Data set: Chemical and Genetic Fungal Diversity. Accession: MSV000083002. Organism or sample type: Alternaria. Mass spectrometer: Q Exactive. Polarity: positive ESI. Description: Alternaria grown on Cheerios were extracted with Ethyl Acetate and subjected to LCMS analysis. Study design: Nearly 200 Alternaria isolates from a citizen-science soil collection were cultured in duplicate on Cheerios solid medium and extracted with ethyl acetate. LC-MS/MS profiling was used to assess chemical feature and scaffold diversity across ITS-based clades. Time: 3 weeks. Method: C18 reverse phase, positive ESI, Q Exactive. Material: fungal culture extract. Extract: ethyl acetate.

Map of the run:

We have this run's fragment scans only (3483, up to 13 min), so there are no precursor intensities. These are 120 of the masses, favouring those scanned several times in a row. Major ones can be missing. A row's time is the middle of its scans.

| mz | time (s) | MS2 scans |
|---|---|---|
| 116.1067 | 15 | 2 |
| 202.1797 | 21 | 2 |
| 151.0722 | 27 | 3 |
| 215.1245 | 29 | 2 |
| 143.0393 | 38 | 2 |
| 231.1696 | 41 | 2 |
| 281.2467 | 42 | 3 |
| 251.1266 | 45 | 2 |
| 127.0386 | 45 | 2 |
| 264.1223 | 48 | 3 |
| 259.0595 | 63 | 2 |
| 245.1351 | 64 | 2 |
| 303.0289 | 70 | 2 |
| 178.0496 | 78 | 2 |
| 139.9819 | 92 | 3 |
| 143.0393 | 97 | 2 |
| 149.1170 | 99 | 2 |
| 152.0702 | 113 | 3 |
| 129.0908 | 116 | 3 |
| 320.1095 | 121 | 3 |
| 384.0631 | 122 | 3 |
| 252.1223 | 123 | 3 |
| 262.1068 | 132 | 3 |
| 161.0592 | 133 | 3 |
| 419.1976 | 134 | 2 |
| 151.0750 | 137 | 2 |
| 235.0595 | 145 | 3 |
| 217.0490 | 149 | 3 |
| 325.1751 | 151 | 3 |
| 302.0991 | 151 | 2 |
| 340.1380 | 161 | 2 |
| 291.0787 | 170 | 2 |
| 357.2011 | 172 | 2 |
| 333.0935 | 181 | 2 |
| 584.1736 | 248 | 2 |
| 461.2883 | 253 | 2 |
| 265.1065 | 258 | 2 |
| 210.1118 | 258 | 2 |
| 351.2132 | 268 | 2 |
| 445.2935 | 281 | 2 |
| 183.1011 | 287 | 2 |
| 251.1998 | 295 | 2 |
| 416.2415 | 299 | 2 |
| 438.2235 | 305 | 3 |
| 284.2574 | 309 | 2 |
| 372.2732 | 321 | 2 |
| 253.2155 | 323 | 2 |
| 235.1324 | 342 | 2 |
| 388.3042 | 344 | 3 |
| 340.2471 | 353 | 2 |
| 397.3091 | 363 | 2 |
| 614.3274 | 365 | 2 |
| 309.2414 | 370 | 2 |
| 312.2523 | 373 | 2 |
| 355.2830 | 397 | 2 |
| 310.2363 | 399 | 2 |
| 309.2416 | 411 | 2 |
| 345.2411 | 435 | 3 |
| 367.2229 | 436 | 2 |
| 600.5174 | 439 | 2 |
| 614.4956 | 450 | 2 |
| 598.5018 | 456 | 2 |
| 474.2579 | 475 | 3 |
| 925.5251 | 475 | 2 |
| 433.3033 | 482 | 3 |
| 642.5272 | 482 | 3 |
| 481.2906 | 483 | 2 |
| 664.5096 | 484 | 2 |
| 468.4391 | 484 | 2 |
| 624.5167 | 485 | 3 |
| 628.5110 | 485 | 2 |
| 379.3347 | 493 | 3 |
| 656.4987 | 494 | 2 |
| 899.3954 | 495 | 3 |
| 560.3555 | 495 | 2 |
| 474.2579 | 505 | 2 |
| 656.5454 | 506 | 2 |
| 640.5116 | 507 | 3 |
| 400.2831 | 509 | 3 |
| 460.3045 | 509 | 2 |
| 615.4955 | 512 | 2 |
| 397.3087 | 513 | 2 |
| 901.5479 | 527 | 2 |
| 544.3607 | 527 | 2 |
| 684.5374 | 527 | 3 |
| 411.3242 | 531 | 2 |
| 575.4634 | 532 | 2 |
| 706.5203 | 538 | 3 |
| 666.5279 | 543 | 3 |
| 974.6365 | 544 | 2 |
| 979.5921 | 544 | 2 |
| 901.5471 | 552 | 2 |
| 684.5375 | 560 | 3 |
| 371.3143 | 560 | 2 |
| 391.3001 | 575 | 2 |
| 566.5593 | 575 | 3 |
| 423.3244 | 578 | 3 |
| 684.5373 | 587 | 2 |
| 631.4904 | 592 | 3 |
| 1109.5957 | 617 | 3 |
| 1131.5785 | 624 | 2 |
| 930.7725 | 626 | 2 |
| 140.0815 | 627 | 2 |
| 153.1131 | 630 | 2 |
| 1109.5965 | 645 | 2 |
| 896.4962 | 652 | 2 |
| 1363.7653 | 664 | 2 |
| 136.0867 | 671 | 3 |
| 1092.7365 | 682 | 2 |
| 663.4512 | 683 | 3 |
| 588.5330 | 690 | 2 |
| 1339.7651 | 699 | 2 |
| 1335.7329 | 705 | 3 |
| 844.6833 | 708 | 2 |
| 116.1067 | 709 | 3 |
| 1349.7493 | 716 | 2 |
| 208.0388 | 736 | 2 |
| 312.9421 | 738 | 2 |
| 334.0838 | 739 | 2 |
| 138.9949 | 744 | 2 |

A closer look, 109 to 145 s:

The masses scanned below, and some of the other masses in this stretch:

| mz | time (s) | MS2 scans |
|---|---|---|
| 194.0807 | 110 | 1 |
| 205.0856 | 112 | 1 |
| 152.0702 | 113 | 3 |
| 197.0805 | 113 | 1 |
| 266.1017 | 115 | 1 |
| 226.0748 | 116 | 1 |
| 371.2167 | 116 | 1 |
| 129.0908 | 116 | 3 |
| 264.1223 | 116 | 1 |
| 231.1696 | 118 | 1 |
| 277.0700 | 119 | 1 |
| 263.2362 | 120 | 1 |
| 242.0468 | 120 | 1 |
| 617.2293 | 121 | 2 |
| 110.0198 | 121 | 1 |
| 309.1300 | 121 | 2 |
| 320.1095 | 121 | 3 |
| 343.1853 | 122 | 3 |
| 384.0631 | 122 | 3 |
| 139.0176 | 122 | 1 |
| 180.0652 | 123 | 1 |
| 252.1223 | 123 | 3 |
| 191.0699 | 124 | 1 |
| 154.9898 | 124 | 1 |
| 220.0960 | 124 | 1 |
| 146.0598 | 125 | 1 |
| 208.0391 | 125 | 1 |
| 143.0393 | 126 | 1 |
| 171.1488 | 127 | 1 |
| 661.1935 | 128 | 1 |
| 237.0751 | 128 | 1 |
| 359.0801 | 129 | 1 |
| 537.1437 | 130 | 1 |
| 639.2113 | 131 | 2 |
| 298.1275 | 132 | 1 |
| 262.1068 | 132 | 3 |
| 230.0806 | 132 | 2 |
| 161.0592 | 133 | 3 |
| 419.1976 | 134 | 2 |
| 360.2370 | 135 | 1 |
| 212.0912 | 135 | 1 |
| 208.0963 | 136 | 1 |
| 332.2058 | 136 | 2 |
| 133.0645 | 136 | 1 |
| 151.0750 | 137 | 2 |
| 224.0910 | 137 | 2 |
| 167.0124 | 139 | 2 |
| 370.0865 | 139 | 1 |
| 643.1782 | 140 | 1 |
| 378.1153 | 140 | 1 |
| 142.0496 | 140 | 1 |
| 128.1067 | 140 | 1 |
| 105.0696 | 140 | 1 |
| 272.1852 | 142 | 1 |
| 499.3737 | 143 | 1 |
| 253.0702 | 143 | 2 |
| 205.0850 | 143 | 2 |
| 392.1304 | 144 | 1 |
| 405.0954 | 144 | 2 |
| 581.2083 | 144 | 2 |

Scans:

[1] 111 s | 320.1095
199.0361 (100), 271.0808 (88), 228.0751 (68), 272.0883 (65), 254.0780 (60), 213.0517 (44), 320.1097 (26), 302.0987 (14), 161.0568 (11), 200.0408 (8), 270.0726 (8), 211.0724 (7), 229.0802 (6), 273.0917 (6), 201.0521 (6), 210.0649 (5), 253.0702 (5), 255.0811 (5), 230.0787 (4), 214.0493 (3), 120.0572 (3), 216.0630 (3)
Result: Ion C14H19NNaO6+, likely [M+Na]+ of C14H19NO6; structure open. (p = 0.81).
Assigned peaks: 320.1097 precursor | 302.0987 C14H17NNaO5+ (H2O lost) | 272.0883 C13H15NNaO4+ (CH4O2 lost) | 253.0702 C12H13O6+ (C2H6NNa lost) | 228.0751 C12H13NaO3+• | 213.0517 C11H10NaO3+ | 211.0724 C12H12NaO2+ | 201.0521 C10H10NaO3+ | 199.0361 C10H8NaO3+ | 161.0568 C8H10NaO2+

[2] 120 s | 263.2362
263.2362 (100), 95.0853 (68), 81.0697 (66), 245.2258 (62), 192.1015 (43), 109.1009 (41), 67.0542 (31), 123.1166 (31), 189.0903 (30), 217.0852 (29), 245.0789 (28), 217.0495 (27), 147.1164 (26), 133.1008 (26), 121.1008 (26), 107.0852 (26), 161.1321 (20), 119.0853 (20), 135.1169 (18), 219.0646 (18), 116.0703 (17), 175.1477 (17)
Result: Mass differences fit H2O to 245.2258. Low-mass fragments fit 161.1321 C12H17+, 147.1164 C11H15+, 135.1169 C10H15+, 133.1008 C10H13+, 123.1166 C9H15+, 119.0853 C9H11+, 109.1009 C8H13+, 107.0852 C8H11+, 95.0853 C7H11+, 81.0697 C6H9+, 67.0542 C5H7+.

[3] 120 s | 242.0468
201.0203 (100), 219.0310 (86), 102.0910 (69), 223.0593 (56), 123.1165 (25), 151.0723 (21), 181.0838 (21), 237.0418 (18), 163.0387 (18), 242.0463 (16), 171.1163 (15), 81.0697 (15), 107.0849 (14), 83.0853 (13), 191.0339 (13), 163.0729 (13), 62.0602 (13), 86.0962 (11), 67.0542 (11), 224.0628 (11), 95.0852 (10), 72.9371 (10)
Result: Probably not a sample metabolite as such: iron adduct ion, FeC9H16NO3+. (p = 0.84)

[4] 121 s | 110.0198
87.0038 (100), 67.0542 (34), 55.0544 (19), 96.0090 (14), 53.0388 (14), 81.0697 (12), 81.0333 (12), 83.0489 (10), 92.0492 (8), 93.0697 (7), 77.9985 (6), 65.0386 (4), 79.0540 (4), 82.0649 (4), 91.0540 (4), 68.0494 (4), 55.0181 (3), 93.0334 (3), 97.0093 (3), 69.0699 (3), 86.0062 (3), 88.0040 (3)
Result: Unassigned.

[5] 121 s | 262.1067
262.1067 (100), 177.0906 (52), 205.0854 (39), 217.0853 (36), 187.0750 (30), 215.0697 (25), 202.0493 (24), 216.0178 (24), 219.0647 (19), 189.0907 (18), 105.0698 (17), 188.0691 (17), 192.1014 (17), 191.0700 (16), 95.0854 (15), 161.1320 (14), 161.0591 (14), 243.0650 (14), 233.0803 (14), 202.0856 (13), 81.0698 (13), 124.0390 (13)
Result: The ion is C14H16NO4+. A better scan would help confirm this. (p = 0.97).
Assigned peaks: 262.1067 precursor | 233.0803 C13H13O4+ (CH3N lost) | 219.0647 C12H11O4+ (C2H5N lost) | 217.0853 C13H13O3+ (CH3NO lost) | 215.0697 C13H11O3+ (CH5NO lost) | 205.0854 C12H13O3+ (C2H3NO lost) | 202.0856 C12H12NO2+ (C2H4O2 lost) | 202.0493 C11H8NO3+ (C3H8O lost) | 192.1014 C11H14NO2+ (C3H2O2 lost) | 191.0700 C11H11O3+ (C3H5NO lost) | 189.0907 C12H13O2+ (C2H3NO2 lost) | 188.0691 C11H10NO2+ (C3H6O2 lost) | 187.0750 C12H11O2+ (C2H5NO2 lost) | 177.0906 C11H13O2+ (C3H3NO2 lost) | 161.0591 C10H9O2+ | 124.0390 C6H6NO2+ | 105.0698 C8H9+ | 95.0854 C7H11+ | 81.0698 C6H9+

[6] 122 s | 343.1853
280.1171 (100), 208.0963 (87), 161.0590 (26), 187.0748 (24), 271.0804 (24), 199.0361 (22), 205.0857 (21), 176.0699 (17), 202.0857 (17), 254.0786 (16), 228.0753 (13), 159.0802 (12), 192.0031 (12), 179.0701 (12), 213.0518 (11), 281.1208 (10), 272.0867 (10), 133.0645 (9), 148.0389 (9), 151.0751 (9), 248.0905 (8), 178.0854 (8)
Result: Ion C16H27N2O6+, likely [M+NH4]+ of C16H23NO6; structure open. (p = 0.77).
Assigned peaks: 280.1171 C14H18NO5+ | 254.0786 C12H14O6+• | 248.0905 C13H14NO4+ | 208.0963 C11H14NO3+ | 187.0748 C12H11O2+ | 179.0701 C10H11O3+ | 178.0854 C10H12NO2+ | 176.0699 C10H10NO2+ | 161.0590 C10H9O2+ | 159.0802 C11H11O+ | 151.0751 C9H11O2+ | 148.0389 C8H6NO2+ | 133.0645 C9H9O+

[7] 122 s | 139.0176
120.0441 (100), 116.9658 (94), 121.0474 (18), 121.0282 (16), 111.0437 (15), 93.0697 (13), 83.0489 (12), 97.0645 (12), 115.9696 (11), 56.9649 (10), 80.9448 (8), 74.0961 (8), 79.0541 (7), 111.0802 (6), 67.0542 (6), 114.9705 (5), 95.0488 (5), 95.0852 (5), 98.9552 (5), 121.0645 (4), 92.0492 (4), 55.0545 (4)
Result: No annotation.

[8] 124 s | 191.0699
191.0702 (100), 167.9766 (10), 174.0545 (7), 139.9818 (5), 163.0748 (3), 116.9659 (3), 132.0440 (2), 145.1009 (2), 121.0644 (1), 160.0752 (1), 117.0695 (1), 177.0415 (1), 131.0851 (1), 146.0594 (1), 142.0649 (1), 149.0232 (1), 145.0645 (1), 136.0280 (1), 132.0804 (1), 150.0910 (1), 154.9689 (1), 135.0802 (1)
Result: Best ion formula, uncertain: C11H11O3+. A better scan would help confirm this.

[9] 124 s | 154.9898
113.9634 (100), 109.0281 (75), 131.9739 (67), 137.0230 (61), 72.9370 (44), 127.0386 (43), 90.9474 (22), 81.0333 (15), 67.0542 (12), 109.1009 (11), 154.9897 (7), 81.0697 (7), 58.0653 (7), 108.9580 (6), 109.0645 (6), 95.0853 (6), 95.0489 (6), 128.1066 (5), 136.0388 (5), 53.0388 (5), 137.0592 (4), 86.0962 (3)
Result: Probably not a sample metabolite as such: iron adduct ion, FeC4H7N2O+. (p = 0.93)

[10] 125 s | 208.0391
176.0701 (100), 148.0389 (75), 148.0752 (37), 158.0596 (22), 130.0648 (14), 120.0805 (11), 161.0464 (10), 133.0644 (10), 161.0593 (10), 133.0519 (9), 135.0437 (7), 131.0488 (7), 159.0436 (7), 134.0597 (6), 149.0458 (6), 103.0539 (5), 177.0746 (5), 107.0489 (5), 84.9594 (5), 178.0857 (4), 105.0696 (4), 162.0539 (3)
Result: Likely inorganic or metal-containing ion. A better scan would help confirm this. (p = 0.75)

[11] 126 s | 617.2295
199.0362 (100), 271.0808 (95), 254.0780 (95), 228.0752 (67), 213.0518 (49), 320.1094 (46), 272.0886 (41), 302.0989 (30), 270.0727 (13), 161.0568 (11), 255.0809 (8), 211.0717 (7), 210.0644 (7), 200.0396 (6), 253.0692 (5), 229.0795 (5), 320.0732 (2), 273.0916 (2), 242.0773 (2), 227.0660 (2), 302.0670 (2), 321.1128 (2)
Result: This mass peaks at the same time as that of scan 1, and together they fit one molecule, C14H19NO6, as [M+Na]+ there and [2M+Na]+ here. The ion is then C28H38N2NaO12+.
Assigned peaks: 320.1094 C14H19NNaO6+ | 302.0989 C14H17NNaO5+ | 272.0886 C13H15NNaO4+ | 271.0808 C12H15O7+ | 270.0727 C13H13NNaO4+ | 254.0780 C13H13NNaO3+ | 253.0692 C12H13O6+ | 228.0752 C12H13NaO3+• | 213.0518 C11H10NaO3+ | 199.0362 C10H8NaO3+ | 161.0568 C8H10NaO2+

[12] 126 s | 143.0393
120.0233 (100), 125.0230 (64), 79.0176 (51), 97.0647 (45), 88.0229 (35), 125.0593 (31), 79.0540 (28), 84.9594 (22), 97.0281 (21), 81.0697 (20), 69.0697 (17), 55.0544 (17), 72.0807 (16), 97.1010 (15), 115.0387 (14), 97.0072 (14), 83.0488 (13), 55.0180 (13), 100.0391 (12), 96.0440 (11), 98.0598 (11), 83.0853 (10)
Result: Low-mass fragments fit 98.0598 C5H8NO+, 97.0647 C6H9O+, 96.0440 C5H6NO+, 83.0488 C5H7O+, 81.0697 C6H9+, 79.0540 C6H7+, 69.0697 C5H9+.

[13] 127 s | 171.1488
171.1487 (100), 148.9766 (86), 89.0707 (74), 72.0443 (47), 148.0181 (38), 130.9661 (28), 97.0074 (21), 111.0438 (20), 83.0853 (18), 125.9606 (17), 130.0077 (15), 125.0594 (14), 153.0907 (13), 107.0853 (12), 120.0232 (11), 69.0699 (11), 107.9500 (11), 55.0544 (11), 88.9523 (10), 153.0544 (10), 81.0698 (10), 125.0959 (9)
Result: Ion C9H19N2O+, likely [M+H]+ of C9H18N2O; structure open.

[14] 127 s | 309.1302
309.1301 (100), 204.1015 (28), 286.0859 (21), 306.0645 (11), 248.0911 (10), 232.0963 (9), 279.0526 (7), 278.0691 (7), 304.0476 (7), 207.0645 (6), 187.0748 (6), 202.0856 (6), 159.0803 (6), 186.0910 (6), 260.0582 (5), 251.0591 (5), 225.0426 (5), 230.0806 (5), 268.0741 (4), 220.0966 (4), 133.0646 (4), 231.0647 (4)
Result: Probably not a sample metabolite as such: calcium adduct ion, CaC14H25N2OS+. (p = 0.56)

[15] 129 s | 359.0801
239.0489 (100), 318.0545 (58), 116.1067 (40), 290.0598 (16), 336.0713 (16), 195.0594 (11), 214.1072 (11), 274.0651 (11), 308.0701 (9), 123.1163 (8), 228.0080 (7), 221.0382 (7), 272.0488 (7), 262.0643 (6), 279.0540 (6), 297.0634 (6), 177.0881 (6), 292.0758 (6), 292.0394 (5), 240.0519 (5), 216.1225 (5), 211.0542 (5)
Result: Low-mass fragments fit 123.1163 C9H15+, 116.1067 C6H14NO+.

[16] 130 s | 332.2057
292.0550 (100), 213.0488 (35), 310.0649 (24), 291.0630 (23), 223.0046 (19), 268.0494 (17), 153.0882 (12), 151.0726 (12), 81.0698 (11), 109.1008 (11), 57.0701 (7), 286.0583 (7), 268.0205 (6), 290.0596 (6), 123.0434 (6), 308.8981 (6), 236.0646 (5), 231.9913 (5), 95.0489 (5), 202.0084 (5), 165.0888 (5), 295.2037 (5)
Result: Best ion formula, uncertain: C16H30NO6+. A better scan would help confirm this. Some main peaks are unassigned, so the spectrum may be mixed.

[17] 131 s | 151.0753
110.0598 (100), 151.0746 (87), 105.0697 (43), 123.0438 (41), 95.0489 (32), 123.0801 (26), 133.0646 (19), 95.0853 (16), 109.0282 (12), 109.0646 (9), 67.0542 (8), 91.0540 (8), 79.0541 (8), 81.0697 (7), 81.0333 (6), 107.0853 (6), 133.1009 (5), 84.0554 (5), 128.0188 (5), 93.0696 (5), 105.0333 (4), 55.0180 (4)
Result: The ion is C9H11O2+. (p = 0.94).
Assigned peaks: 151.0746 precursor | 133.0646 C9H9O+ (H2O lost) | 123.0801 C8H11O+ (CO lost) | 123.0438 C7H7O2+ (C2H4 lost) | 109.0646 C7H9O+ (C2H2O lost) | 109.0282 C6H5O2+ (C3H6 lost) | 107.0853 C8H11+ (CO2 lost) | 105.0697 C8H9+ (CH2O2 lost) | 105.0333 C7H5O+ (C2H6O lost) | 95.0853 C7H11+ (C2O2 lost) | 95.0489 C6H7O+ (C3H4O lost) | 93.0696 C7H9+ (C2H2O2 lost) | 91.0540 C7H7+ (C2H4O2 lost) | 81.0697 C6H9+ (C3H2O2 lost) | 81.0333 C5H5O+ (C4H6O lost) | 79.0541 C6H7+ (C3H4O2 lost) | 67.0542 C5H7+ (C4H4O2 lost)

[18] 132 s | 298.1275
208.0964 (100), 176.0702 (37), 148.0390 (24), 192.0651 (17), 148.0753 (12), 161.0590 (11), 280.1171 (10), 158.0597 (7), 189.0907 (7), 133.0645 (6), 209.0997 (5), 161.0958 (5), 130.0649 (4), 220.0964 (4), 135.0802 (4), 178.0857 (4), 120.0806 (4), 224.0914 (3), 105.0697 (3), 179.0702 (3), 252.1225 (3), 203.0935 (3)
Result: [M+H]+ of C14H19NO6; best candidate, uncertain: Triticone E, CCC=C1C=CC(=O)C(O)C12C(=O)N(OC)C(C)(O)C2O. (p = 0.53).
Chance of each structure for C14H19NO6 [M+H]+: 53% Triticone E, CCC=C1C=CC(=O)C(O)C12C(=O)N(OC)C(C)(O)C2O | 47% other
Assigned peaks: 280.1171 C14H18NO5+ (H2O lost) | 220.0964 C12H14NO3+ (C2H6O3 lost) | 208.0964 C11H14NO3+ (C3H6O3 lost) | 192.0651 C10H10NO3+ | 189.0907 C12H13O2+ | 176.0702 C10H10NO2+ | 161.0958 C11H13O+ | 161.0590 C10H9O2+ | 158.0597 C10H8NO+ | 148.0753 C9H10NO+ | 148.0390 C8H6NO2+ | 133.0645 C9H9O+ | 130.0649 C9H8N+

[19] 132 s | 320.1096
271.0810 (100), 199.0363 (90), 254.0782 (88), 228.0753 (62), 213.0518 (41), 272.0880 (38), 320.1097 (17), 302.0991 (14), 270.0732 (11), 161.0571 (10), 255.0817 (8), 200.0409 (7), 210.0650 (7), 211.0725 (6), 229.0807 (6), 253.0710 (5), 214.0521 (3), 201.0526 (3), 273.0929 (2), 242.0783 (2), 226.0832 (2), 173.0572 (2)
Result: Ion C14H19NNaO6+, likely [M+Na]+ of C14H19NO6; structure open. (p = 0.81).
Assigned peaks: 320.1097 precursor | 302.0991 C14H17NNaO5+ (H2O lost) | 272.0880 C13H15NNaO4+ (CH4O2 lost) | 228.0753 C12H13NaO3+• | 213.0518 C11H10NaO3+ | 211.0725 C12H12NaO2+ | 199.0363 C10H8NaO3+ | 161.0571 C8H10NaO2+

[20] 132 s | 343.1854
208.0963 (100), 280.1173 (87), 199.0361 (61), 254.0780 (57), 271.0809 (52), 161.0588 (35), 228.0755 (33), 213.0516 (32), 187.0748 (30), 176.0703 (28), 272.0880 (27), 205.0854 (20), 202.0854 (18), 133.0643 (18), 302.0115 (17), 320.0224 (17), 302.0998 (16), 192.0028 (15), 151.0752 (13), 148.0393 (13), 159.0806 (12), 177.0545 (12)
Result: Ion C16H27N2O6+, likely [M+NH4]+ of C16H23NO6; structure open. (p = 0.76).
Assigned peaks: 280.1173 C14H18NO5+ | 254.0780 C12H14O6+• | 208.0963 C11H14NO3+ | 187.0748 C12H11O2+ | 177.0545 C10H9O3+ | 176.0703 C10H10NO2+ | 161.0588 C10H9O2+ | 159.0806 C11H11O+ | 151.0752 C9H11O2+ | 148.0393 C8H6NO2+ | 133.0643 C9H9O+

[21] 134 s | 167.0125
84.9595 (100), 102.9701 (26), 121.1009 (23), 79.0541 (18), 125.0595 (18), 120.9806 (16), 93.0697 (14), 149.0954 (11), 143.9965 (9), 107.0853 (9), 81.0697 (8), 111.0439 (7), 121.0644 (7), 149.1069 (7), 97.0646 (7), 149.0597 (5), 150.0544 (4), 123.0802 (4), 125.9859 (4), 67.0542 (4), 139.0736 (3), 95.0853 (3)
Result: Probably not a sample metabolite as such: calcium adduct ion, CaC5H7N2O2+. A better scan would help confirm this. (p = 0.86)

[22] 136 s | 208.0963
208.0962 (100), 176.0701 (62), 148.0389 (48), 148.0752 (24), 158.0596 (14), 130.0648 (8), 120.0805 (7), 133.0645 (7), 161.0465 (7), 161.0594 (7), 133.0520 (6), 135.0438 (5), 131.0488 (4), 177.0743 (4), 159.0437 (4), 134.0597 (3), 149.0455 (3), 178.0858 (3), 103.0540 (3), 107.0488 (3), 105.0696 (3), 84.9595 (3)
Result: Ion C11H14NO3+, likely [M+H]+ of C11H13NO3; structure open. (p = 0.81).
Assigned peaks: 208.0962 precursor | 178.0858 C10H12NO2+ (CH2O lost) | 176.0701 C10H10NO2+ (CH4O lost) | 161.0594 C10H9O2+ (CH5NO lost) | 161.0465 C9H7NO2+• | 159.0437 C10H7O2+ | 158.0596 C10H8NO+ | 148.0752 C9H10NO+ (C2H4O2 lost) | 148.0389 C8H6NO2+ (C3H8O lost) | 135.0438 C8H7O2+ (C3H7NO lost) | 134.0597 C8H8NO+ (C3H6O2 lost) | 133.0645 C9H9O+ (C2H5NO2 lost) | 131.0488 C9H7O+ (C2H7NO2 lost) | 130.0648 C9H8N+ (C2H6O3 lost) | 120.0805 C8H10N+ (C3H4O3 lost) | 107.0488 C7H7O+ | 105.0696 C8H9+ | 103.0540 C8H7+

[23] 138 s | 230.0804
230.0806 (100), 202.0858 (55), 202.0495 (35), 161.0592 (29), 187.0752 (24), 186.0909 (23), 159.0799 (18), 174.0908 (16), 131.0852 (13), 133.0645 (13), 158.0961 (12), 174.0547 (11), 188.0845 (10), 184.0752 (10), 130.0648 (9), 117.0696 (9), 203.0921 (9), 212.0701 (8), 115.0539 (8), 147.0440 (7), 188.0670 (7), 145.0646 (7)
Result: The ion is C13H12NO3+. (p = 0.99).
Assigned peaks: 230.0806 precursor | 212.0701 C13H10NO2+ (H2O lost) | 202.0858 C12H12NO2+ (CO lost) | 202.0495 C11H8NO3+ (C2H4 lost) | 187.0752 C12H11O2+ (HNCO lost) | 186.0909 C12H12NO+ (CO2 lost) | 184.0752 C12H10NO+ (CH2O2 lost) | 174.0908 C11H12NO+ (C2O2 lost) | 174.0547 C10H8NO2+ (C3H4O lost) | 161.0592 C10H9O2+ (C3H3NO lost) | 159.0799 C11H11O+ (C2HNO2 lost) | 158.0961 C11H12N+ (C2O3 lost) | 147.0440 C9H7O2+ (C4H5NO lost) | 145.0646 C10H9O+ (C3H3NO2 lost) | 133.0645 C9H9O+ (C4H3NO2 lost) | 131.0852 C10H11+ (C3HNO3 lost) | 130.0648 C9H8N+ | 117.0696 C9H9+ | 115.0539 C9H7+

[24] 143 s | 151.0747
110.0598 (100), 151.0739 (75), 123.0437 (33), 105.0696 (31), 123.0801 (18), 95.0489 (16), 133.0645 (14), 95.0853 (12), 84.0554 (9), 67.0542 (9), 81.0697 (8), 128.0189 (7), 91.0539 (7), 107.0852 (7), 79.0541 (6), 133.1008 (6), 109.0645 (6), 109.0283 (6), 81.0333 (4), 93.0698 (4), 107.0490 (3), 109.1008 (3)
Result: The ion is C9H11O2+. (p = 0.94).
Assigned peaks: 151.0739 precursor | 133.0645 C9H9O+ (H2O lost) | 123.0801 C8H11O+ (CO lost) | 123.0437 C7H7O2+ (C2H4 lost) | 109.0645 C7H9O+ (C2H2O lost) | 109.0283 C6H5O2+ (C3H6 lost) | 107.0852 C8H11+ (CO2 lost) | 105.0696 C8H9+ (CH2O2 lost) | 95.0853 C7H11+ (C2O2 lost) | 95.0489 C6H7O+ (C3H4O lost) | 93.0698 C7H9+ (C2H2O2 lost) | 91.0539 C7H7+ (C2H4O2 lost) | 81.0697 C6H9+ (C3H2O2 lost) | 81.0333 C5H5O+ (C4H6O lost) | 79.0541 C6H7+ (C3H4O2 lost) | 67.0542 C5H7+ (C4H4O2 lost)

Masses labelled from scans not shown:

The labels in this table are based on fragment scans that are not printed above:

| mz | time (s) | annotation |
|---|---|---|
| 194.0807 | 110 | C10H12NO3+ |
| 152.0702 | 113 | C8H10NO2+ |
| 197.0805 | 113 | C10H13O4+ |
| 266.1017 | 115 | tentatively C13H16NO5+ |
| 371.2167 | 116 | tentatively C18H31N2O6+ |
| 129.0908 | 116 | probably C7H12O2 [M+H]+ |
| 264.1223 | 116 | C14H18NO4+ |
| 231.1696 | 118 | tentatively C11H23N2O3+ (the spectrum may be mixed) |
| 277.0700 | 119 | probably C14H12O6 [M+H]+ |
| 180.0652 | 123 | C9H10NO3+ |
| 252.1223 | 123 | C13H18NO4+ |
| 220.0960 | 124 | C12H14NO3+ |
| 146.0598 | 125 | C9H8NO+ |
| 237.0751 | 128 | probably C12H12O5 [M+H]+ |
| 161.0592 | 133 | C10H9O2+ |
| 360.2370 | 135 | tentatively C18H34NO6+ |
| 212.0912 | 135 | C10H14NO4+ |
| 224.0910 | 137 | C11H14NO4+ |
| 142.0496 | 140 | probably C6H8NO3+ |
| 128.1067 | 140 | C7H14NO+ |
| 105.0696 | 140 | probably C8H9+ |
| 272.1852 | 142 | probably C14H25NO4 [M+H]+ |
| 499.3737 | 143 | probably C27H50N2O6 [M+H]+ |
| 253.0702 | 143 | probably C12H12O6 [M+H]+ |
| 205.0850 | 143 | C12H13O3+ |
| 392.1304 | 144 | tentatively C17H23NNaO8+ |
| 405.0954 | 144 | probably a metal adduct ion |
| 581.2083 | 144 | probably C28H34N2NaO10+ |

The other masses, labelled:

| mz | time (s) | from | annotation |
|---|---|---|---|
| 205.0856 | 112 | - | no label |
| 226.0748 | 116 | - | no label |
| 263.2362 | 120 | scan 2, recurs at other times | no label (perhaps background, or a peak's tail) |
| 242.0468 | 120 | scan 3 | probably an iron adduct ion |
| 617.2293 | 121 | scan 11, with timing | probably [2M+Na]+ of the molecule that gives 320.1095 (C14H19NO6) |
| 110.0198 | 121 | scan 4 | no label |
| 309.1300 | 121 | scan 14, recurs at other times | probably a calcium adduct ion (perhaps background, or a peak's tail) |
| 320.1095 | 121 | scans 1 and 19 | probably C14H19NO6 [M+Na]+ |
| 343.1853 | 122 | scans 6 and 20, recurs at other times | probably C16H23NO6 [M+NH4]+ (perhaps background, or a peak's tail) |
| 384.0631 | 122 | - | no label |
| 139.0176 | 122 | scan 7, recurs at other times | no label (perhaps background, or a peak's tail) |
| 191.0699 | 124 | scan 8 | tentatively C11H11O3+ |
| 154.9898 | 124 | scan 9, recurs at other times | probably an iron adduct ion (perhaps background, or a peak's tail) |
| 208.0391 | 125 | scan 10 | probably an inorganic or metal-containing ion |
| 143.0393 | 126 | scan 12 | no label |
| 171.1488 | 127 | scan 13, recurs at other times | probably C9H18N2O [M+H]+ (perhaps background, or a peak's tail) |
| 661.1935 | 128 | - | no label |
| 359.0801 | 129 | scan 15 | no label |
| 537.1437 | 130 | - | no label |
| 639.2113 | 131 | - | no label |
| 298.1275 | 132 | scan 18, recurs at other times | tentatively Triticone E, C14H19NO6 [M+H]+ (perhaps background, or a peak's tail) |
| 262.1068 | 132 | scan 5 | probably C14H16NO4+ |
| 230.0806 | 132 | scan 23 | C13H12NO3+ |
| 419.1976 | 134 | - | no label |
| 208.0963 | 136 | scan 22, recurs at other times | probably C11H13NO3 [M+H]+ (perhaps background, or a peak's tail) |
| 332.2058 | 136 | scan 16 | tentatively C16H30NO6+ (the spectrum may be mixed) |
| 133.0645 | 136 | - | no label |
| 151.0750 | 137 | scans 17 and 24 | C9H11O2+ |
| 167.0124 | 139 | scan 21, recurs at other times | probably a calcium adduct ion (perhaps background, or a peak's tail) |
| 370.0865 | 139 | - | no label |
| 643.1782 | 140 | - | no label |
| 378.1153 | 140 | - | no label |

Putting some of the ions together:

- At 121 s, 2 masses probably come from one molecule, C14H19NO6: 320.1095 [M+Na]+ and 617.2293 [2M+Na]+.